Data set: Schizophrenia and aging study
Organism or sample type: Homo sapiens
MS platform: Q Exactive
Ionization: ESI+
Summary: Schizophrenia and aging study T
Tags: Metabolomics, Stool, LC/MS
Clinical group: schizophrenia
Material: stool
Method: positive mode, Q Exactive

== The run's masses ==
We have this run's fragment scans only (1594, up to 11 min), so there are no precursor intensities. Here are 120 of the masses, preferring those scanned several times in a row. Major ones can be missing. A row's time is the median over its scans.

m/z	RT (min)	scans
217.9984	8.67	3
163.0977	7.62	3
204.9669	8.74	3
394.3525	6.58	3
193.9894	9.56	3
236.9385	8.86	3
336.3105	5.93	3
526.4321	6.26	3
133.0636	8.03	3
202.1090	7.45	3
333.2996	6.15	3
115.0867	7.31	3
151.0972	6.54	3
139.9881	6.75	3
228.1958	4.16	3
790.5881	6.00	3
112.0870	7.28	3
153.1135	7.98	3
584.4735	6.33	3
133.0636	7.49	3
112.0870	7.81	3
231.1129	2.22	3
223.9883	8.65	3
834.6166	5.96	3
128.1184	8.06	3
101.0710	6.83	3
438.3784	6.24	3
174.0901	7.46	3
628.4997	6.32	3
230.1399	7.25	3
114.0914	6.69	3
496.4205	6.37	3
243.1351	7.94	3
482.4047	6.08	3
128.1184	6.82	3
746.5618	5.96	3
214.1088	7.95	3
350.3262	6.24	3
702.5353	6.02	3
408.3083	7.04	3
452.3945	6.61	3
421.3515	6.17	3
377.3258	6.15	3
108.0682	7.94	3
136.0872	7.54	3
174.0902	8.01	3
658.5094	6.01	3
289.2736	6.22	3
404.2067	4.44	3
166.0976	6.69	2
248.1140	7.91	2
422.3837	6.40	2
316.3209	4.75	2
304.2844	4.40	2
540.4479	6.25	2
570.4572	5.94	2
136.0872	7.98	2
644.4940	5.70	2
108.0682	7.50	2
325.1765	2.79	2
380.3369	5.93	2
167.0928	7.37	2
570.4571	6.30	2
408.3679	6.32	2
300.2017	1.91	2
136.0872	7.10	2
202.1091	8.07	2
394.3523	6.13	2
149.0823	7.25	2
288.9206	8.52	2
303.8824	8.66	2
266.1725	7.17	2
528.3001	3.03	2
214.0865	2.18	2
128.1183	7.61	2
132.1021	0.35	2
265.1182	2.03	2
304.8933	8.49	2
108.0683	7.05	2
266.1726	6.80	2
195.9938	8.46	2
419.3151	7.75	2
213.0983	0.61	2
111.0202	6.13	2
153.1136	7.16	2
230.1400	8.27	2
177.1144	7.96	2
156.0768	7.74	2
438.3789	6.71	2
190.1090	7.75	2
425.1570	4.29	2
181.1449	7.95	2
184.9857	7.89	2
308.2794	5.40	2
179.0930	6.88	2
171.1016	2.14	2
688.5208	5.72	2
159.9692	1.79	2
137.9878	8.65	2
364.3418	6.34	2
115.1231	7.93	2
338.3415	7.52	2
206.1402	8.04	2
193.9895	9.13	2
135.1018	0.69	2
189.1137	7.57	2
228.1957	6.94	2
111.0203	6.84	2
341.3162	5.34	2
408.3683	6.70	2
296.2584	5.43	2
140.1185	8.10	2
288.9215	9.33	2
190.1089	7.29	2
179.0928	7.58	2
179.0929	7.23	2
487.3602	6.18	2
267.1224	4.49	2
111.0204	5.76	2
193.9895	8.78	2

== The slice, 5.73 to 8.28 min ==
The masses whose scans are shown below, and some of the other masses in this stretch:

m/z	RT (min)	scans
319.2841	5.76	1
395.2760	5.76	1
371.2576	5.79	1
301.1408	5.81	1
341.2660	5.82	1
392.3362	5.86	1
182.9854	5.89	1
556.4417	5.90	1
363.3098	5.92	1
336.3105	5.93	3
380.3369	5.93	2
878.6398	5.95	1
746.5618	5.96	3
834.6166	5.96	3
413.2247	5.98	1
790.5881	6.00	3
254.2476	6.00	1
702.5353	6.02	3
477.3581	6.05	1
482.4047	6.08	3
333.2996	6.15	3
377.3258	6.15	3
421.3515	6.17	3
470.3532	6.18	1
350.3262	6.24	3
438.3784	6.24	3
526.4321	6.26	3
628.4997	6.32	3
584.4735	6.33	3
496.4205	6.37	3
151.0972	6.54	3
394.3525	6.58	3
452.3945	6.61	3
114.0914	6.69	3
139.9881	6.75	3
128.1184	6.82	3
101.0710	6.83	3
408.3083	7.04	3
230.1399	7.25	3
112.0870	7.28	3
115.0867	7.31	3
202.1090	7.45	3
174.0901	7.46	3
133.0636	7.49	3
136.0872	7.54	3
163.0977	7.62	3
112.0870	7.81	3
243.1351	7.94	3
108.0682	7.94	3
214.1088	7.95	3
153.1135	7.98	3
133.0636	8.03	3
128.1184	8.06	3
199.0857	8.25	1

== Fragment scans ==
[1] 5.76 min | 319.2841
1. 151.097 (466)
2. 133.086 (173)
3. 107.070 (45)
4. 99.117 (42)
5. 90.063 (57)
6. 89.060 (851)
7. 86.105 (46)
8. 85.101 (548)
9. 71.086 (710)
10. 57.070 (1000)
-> [M+H]+, C18H38O4, CCCCCCCCCCCCOCCOCCOCCO, Triethylene Glycol Monododecyl Ether [level 2] Branching and double-bond position are not determined by this spectrum.
Peak assignments: 57.070 C4H9+; 71.086 C5H11+; 85.101 C6H13+; 99.117 C7H15+; 107.070 C4H11O3+; 151.097 C6H15O4+ (loss of C12H24)

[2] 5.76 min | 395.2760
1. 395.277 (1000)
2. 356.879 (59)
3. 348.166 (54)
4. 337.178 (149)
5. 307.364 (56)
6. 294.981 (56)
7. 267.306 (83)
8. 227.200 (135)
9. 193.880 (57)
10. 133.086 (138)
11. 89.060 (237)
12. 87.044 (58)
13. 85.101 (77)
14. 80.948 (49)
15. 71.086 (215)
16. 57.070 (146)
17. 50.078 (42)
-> Likely formula C21H40O5 ([M+Na]+, ion C21H40NaO5+). This ion alone may not settle the call.
Peak assignments: 57.070 C4H9+; 71.086 C5H11+; 85.101 C6H13+; 87.044 C4H7O2+; 227.200 C14H27O2+ (loss of C7H13NaO3); 395.277 C21H40NaO5+ (precursor)

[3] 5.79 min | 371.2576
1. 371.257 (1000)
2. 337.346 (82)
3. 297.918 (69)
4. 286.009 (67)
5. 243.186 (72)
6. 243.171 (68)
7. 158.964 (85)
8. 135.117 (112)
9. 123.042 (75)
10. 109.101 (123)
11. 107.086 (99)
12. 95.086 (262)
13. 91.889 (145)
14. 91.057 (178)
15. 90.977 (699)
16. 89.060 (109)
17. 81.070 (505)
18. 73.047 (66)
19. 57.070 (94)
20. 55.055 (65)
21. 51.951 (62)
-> Best ion formula, uncertain: C24H35O3+.

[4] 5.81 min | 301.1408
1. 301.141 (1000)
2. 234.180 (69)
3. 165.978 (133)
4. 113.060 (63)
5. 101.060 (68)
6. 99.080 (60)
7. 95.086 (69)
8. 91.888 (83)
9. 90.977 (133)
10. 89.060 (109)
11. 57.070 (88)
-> Best ion formula, uncertain: C16H22NaO4+.
Peak assignments: 57.070 C4H9+; 95.086 C7H11+; 99.080 C6H11O+; 101.060 C5H9O2+; 113.060 C6H9O2+ (loss of C10H13NaO2); 301.141 C16H22NaO4+ (precursor)

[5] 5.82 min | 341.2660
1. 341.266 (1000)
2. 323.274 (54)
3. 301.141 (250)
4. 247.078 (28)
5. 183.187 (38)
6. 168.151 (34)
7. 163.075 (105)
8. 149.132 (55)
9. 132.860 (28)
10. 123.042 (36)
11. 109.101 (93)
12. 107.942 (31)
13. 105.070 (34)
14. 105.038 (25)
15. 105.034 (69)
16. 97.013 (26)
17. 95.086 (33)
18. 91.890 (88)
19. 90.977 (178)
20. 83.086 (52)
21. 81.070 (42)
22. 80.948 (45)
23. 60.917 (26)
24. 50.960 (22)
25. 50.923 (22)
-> Appears at about the same time as scan 1, and together they fit one molecule, C18H38O4, as [M+H]+ there and [M+Na]+ here. That would make the ion C18H38NaO4+.

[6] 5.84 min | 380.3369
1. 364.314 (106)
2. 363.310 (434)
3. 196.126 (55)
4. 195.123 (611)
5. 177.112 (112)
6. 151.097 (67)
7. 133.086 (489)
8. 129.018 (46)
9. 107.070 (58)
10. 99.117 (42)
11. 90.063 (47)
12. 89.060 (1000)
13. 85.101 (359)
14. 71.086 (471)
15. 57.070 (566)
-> [M+NH4]+ of C20H42O5; probably 3,6,9,12-Tetraoxatetracosan-1-ol, CCCCCCCCCCCCOCCOCCOCCOCCO or a near isomer. Class: Organooxygen compounds.
Peak assignments: 57.070 C4H9+; 71.086 C5H11+; 85.101 C6H13+; 99.117 C7H15+; 107.070 C4H11O3+; 151.097 C6H15O4+; 195.123 C8H19O5+ (loss of C12H27N); 363.310 C20H43O5+ (loss of NH3)

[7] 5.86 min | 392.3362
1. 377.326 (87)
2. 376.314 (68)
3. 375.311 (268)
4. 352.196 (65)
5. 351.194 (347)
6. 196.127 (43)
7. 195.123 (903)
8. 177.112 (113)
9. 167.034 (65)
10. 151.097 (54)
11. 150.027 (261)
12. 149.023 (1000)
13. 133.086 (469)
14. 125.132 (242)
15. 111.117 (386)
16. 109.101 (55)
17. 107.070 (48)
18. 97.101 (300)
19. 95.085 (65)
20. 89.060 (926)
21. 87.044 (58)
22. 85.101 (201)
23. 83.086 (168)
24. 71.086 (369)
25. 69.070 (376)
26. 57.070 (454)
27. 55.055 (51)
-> Likely formula C21H42O5 ([M+NH4]+, ion C21H46NO5+).
Peak assignments: 55.055 C4H7+; 57.070 C4H9+; 69.070 C5H9+; 71.086 C5H11+; 83.086 C6H11+; 85.101 C6H13+; 87.044 C4H7O2+; 95.085 C7H11+; 97.101 C7H13+; 107.070 C4H11O3+; 109.101 C8H13+; 111.117 C8H15+; 125.132 C9H17+; 151.097 C6H15O4+; 195.123 C8H19O5+ (loss of C13H27N); 375.311 C21H43O5+ (loss of NH3)

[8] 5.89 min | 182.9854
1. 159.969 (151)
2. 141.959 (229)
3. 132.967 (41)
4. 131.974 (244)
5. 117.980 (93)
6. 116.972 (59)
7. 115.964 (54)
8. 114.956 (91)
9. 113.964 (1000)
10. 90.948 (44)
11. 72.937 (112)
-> Likely inorganic or metal-containing ion.

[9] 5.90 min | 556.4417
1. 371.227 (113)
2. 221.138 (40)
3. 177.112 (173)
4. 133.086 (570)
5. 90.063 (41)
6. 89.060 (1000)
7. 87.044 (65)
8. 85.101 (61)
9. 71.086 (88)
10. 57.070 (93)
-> [M+NH4]+ of C28H58O9; probably Octaethylene glycol monododecyl ether, CCCCCCCCCCCCOCCOCCOCCOCCOCCOCCOCCOCCO or a near isomer.
Peak assignments: 57.070 C4H9+; 71.086 C5H11+; 85.101 C6H13+; 87.044 C4H7O2+; 89.060 C4H9O2+; 133.086 C6H13O3+; 177.112 C8H17O4+; 221.138 C10H21O5+; 371.227 C16H35O9+ (loss of C12H27N)

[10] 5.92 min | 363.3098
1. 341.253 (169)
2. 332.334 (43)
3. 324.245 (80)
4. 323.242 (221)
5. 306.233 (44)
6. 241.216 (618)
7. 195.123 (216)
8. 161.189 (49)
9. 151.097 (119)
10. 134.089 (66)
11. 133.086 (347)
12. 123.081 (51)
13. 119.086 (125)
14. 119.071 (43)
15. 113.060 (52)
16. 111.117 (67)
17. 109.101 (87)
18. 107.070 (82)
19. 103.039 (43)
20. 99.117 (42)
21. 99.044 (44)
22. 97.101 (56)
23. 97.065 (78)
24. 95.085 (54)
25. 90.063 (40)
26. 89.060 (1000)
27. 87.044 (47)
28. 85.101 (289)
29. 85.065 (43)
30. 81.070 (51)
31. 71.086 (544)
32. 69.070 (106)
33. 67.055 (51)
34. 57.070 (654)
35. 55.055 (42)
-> Elutes with scan 6, and the two masses fit one molecule, C20H42O5, as [M+NH4]+ there and [M+H]+ here. [M+H]+ of C20H42O5; probably 3,6,9,12-Tetraoxatetracosan-1-ol, CCCCCCCCCCCCOCCOCCOCCOCCO or a near isomer.
Peak assignments: 55.055 C4H7+; 57.070 C4H9+; 67.055 C5H7+; 69.070 C5H9+; 71.086 C5H11+; 81.070 C6H9+; 85.065 C5H9O+; 85.101 C6H13+; 87.044 C4H7O2+; 95.085 C7H11+; 97.065 C6H9O+; 97.101 C7H13+; 99.044 C5H7O2+; 99.117 C7H15+; 103.039 C4H7O3+; 107.070 C4H11O3+; 109.101 C8H13+; 111.117 C8H15+; 113.060 C6H9O2+; 119.071 C5H11O3+; 119.086 C9H11+; 123.081 C8H11O+; 151.097 C6H15O4+; 195.123 C8H19O5+ (loss of C12H24)

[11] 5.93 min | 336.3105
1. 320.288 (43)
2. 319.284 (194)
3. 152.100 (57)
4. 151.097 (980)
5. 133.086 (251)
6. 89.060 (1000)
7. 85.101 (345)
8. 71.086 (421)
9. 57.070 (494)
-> [M+NH4]+ of C18H38O4; probably Triethylene Glycol Monododecyl Ether, CCCCCCCCCCCCOCCOCCOCCO or a near isomer.
Peak assignments: 57.070 C4H9+; 71.086 C5H11+; 85.101 C6H13+; 151.097 C6H15O4+ (loss of C12H27N); 319.284 C18H39O4+ (loss of NH3)

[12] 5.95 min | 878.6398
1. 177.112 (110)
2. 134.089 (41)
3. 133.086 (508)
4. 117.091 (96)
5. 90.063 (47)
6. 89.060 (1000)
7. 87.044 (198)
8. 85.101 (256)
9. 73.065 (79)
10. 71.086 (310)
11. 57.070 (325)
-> Tentatively CCCCCCCCCCCCCOCCOCCOCCOCCOCCOCCOCCOCCOCCOCCOCCOCCOCCOCCOCCO or a related isomer (C43H88O16, [M+NH4]+). Class: Organooxygen compounds.
Possible structures for C43H88O16 [M+NH4]+ (probability): 28% CCCCCCCCCCCCCOCCOCCOCCOCCOCCOCCOCCOCCOCCOCCOCCOCCOCCOCCOCCO; 7% CC(C)CCCCCCCCCCOCCOCCOCCOCCOCCOCCOCCOCCOCCOCCOCCOCCOCCOCCOCCO; 65% something else
Peak assignments: 57.070 C4H9+; 71.086 C5H11+; 73.065 C4H9O+; 85.101 C6H13+; 87.044 C4H7O2+; 89.060 C4H9O2+; 117.091 C6H13O2+; 133.086 C6H13O3+; 177.112 C8H17O4+

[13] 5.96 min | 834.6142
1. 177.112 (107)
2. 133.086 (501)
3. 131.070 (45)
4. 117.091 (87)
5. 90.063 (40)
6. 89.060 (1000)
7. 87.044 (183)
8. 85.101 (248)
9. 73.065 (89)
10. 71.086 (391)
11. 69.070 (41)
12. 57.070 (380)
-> Likely formula C41H84O15 ([M+NH4]+, ion C41H88NO15+). Class: Organooxygen compounds.
Possible structures for C41H84O15 [M+NH4]+ (probability): 28% CCCCCCCCCCCCCOCCOCCOCCOCCOCCOCCOCCOCCOCCOCCOCCOCCOCCOCCO; 6% CC(C)CCCCCCCCCCOCCOCCOCCOCCOCCOCCOCCOCCOCCOCCOCCOCCOCCOCCO; 66% something else
Peak assignments: 57.070 C4H9+; 69.070 C5H9+; 71.086 C5H11+; 73.065 C4H9O+; 85.101 C6H13+; 87.044 C4H7O2+; 89.060 C4H9O2+; 117.091 C6H13O2+; 131.070 C6H11O3+; 133.086 C6H13O3+; 177.112 C8H17O4+

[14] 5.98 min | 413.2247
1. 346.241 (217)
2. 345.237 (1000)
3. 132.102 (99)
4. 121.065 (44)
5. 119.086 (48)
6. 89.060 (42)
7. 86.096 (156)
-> Low-mass fragments fit 132.102 C6H14NO2+, 86.096 C5H12N+. Possible markers: 86.096 (leucine or isoleucine immonium).

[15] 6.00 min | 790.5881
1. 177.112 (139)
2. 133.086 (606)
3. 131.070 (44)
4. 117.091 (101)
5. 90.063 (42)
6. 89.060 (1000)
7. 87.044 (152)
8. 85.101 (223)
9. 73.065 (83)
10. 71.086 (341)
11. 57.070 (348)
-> Likely formula C39H80O14 ([M+NH4]+, ion C39H84NO14+). Class: Organooxygen compounds.
Possible structures for C39H80O14 [M+NH4]+ (probability): 26% CCCCCCCCCCCCCOCCOCCOCCOCCOCCOCCOCCOCCOCCOCCOCCOCCOCCO; 5% CC(C)CCCCCCCCCCOCCOCCOCCOCCOCCOCCOCCOCCOCCOCCOCCOCCOCCO; 69% something else
Peak assignments: 57.070 C4H9+; 71.086 C5H11+; 73.065 C4H9O+; 85.101 C6H13+; 87.044 C4H7O2+; 89.060 C4H9O2+; 117.091 C6H13O2+; 131.070 C6H11O3+; 133.086 C6H13O3+; 177.112 C8H17O4+

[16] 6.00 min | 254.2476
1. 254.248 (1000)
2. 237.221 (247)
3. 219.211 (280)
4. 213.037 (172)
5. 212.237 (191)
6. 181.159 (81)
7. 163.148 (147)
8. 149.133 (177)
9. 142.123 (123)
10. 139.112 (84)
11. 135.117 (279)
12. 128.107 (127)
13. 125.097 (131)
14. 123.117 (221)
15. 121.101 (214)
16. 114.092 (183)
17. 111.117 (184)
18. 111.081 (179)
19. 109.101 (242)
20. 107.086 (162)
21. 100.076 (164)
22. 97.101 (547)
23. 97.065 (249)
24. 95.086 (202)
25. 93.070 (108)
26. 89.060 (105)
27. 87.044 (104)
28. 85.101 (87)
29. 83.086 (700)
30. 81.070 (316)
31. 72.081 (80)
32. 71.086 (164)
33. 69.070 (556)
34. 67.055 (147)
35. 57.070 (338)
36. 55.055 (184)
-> Likely formula C16H31NO ([M+H]+, ion C16H32NO+). Class: Fatty Acyls.
Peak assignments: 55.055 C4H7+ (loss of C12H25NO); 57.070 C4H9+ (loss of C12H23NO); 67.055 C5H7+ (loss of C11H25NO); 69.070 C5H9+ (loss of C11H23NO); 71.086 C5H11+ (loss of C11H21NO); 72.081 C4H10N+ (loss of C12H22O); 81.070 C6H9+ (loss of C10H23NO); 83.086 C6H11+ (loss of C10H21NO); 85.101 C6H13+ (loss of C10H19NO); 93.070 C7H9+; 95.086 C7H11+ (loss of C9H21NO); 97.065 C6H9O+ (loss of C10H23N); 97.101 C7H13+ (loss of C9H19NO); 100.076 C5H10NO+ (loss of C11H22); 107.086 C8H11+; 109.101 C8H13+ (loss of C8H19NO); 111.081 C7H11O+ (loss of C9H21N); 111.117 C8H15+ (loss of C8H17NO); 114.092 C6H12NO+ (loss of C10H20); 121.101 C9H13+; 123.117 C9H15+ (loss of C7H17NO); 125.097 C8H13O+ (loss of C8H19N); 128.107 C7H14NO+ (loss of C9H18); 135.117 C10H15+; 139.112 C9H15O+ (loss of C7H17N); 142.123 C8H16NO+ (loss of C8H16); 181.159 C12H21O+ (loss of C4H11N); 212.237 C14H30N+ (loss of C2H2O); 219.211 C16H27+ (loss of H2O + NH3); 237.221 C16H29O+ (loss of NH3); 254.248 C16H32NO+ (precursor)

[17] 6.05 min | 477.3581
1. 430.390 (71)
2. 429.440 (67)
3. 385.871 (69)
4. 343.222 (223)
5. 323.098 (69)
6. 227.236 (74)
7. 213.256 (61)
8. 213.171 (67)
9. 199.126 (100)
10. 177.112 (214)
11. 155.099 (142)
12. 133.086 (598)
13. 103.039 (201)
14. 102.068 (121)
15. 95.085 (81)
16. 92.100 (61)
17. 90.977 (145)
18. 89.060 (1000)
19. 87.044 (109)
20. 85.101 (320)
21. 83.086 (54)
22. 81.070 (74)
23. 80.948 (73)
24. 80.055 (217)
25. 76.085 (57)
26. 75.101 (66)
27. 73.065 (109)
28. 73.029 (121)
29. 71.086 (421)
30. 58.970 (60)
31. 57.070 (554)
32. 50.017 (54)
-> Low-mass fragments fit 133.086 C6H13O3+, 103.039 C4H7O3+, 95.085 C7H11+, 89.060 C4H9O2+, 87.044 C4H7O2+, 85.101 C6H13+, 83.086 C6H11+, 81.070 C6H9+, 73.065 C4H9O+, 73.029 C3H5O2+, 71.086 C5H11+, 57.070 C4H9+. Possible markers: 133.086 (polyethylene glycol unit), 89.060 (polyethylene glycol unit).

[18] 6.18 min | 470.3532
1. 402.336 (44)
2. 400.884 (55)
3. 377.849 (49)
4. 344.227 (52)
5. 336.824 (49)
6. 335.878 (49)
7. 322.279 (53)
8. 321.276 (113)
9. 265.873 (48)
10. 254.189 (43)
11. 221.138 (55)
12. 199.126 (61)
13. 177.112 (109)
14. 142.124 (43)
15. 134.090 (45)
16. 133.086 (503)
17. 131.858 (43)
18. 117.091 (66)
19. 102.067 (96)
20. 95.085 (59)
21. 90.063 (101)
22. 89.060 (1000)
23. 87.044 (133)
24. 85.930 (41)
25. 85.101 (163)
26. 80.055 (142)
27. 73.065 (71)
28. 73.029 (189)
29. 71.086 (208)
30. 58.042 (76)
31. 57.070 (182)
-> Low-mass fragments fit 133.086 C6H13O3+, 117.091 C6H13O2+, 95.085 C7H11+, 89.060 C4H9O2+, 87.044 C4H7O2+, 85.101 C6H13+, 73.065 C4H9O+, 73.029 C3H5O2+, 71.086 C5H11+, 57.070 C4H9+. Possible markers: 133.086 (polyethylene glycol unit), 89.060 (polyethylene glycol unit).

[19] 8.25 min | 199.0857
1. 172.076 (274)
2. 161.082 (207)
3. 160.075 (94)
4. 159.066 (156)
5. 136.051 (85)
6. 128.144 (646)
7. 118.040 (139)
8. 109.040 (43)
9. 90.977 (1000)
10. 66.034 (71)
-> Losses from the precursor: HCN to 172.076. Low-mass fragments fit 159.066 C8H7N4+, 66.034 C4H4N+.

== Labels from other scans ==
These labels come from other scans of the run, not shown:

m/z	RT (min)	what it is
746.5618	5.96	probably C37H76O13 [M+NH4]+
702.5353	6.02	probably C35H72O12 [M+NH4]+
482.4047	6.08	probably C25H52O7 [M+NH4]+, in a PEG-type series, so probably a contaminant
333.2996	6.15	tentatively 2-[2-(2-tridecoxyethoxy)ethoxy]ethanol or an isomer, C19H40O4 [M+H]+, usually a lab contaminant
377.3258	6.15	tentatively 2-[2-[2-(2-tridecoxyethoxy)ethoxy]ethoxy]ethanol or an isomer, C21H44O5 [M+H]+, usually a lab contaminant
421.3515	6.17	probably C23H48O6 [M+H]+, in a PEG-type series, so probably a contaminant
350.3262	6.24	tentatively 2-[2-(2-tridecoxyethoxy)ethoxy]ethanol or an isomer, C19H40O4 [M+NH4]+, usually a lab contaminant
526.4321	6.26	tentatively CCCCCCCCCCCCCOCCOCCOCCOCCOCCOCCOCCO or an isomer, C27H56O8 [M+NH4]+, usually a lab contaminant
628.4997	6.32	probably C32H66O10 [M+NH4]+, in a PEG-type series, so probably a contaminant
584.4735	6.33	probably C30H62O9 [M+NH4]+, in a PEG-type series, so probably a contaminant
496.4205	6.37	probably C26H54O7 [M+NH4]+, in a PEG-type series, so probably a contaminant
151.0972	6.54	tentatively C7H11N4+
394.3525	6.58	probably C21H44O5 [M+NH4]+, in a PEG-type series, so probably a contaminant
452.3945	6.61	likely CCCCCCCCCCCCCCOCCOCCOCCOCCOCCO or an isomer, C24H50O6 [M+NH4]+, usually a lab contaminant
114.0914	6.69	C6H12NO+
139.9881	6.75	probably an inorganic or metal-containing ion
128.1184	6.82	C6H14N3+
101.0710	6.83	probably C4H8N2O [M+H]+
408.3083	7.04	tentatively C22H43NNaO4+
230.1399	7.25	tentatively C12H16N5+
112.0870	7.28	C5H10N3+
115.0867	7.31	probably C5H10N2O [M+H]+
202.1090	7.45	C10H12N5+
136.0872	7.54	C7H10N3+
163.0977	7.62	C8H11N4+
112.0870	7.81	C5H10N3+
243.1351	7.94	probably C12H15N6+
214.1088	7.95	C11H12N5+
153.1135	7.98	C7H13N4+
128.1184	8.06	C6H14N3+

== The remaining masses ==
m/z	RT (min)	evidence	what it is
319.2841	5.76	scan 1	putatively Triethylene Glycol Monododecyl Ether or an isomer, C18H38O4 [M+H]+, usually a lab contaminant
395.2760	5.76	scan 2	probably C21H40O5 [M+Na]+
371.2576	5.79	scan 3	tentatively C24H35O3+
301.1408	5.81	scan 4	tentatively C16H22NaO4+
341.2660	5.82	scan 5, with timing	probably [M+Na]+ of the molecule that gives 319.2841 (putatively Triethylene Glycol Monododecyl Ether or an isomer), usually a lab contaminant
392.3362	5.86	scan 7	probably C21H42O5 [M+NH4]+
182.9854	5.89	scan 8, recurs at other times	probably an inorganic or metal-containing ion (perhaps background, or a peak's tail)
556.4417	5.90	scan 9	likely Octaethylene glycol monododecyl ether or an isomer, C28H58O9 [M+NH4]+, usually a lab contaminant
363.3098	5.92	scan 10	likely 3,6,9,12-Tetraoxatetracosan-1-ol or an isomer, C20H42O5 [M+H]+, usually a lab contaminant
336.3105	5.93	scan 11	likely Triethylene Glycol Monododecyl Ether or an isomer, C18H38O4 [M+NH4]+, usually a lab contaminant
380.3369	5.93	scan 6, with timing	probably [M+NH4]+ of the molecule that gives 363.3098 (likely 3,6,9,12-Tetraoxatetracosan-1-ol or an isomer), usually a lab contaminant
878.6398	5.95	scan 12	tentatively CCCCCCCCCCCCCOCCOCCOCCOCCOCCOCCOCCOCCOCCOCCOCCOCCOCCOCCOCCO or an isomer, C43H88O16 [M+NH4]+, usually a lab contaminant
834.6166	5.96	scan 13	probably C41H84O15 [M+NH4]+
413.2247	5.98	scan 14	not assigned
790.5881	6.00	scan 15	probably C39H80O14 [M+NH4]+
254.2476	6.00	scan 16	probably C16H31NO [M+H]+
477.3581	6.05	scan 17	not assigned
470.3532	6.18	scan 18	not assigned
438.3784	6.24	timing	probably [M+NH4]+ of the molecule that gives 421.3515 (C23H48O6), in a PEG-type series, so probably a contaminant
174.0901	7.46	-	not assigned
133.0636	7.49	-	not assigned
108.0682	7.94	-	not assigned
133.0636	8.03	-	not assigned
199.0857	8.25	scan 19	not assigned

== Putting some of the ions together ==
- At 5.76 min, 2 masses probably come from one molecule, putatively Triethylene Glycol Monododecyl Ether or an isomer (C18H38O4), usually a lab contaminant: 319.2841 [M+H]+ and 341.2660 [M+Na]+.
- At 5.92 min, 2 masses probably come from one molecule, likely 3,6,9,12-Tetraoxatetracosan-1-ol or an isomer (C20H42O5), usually a lab contaminant: 363.3098 [M+H]+ and 380.3369 [M+NH4]+.
- At 6.17 min, 2 masses probably come from one molecule, C23H48O6, in a PEG-type series, so probably a contaminant: 421.3515 [M+H]+ and 438.3784 [M+NH4]+.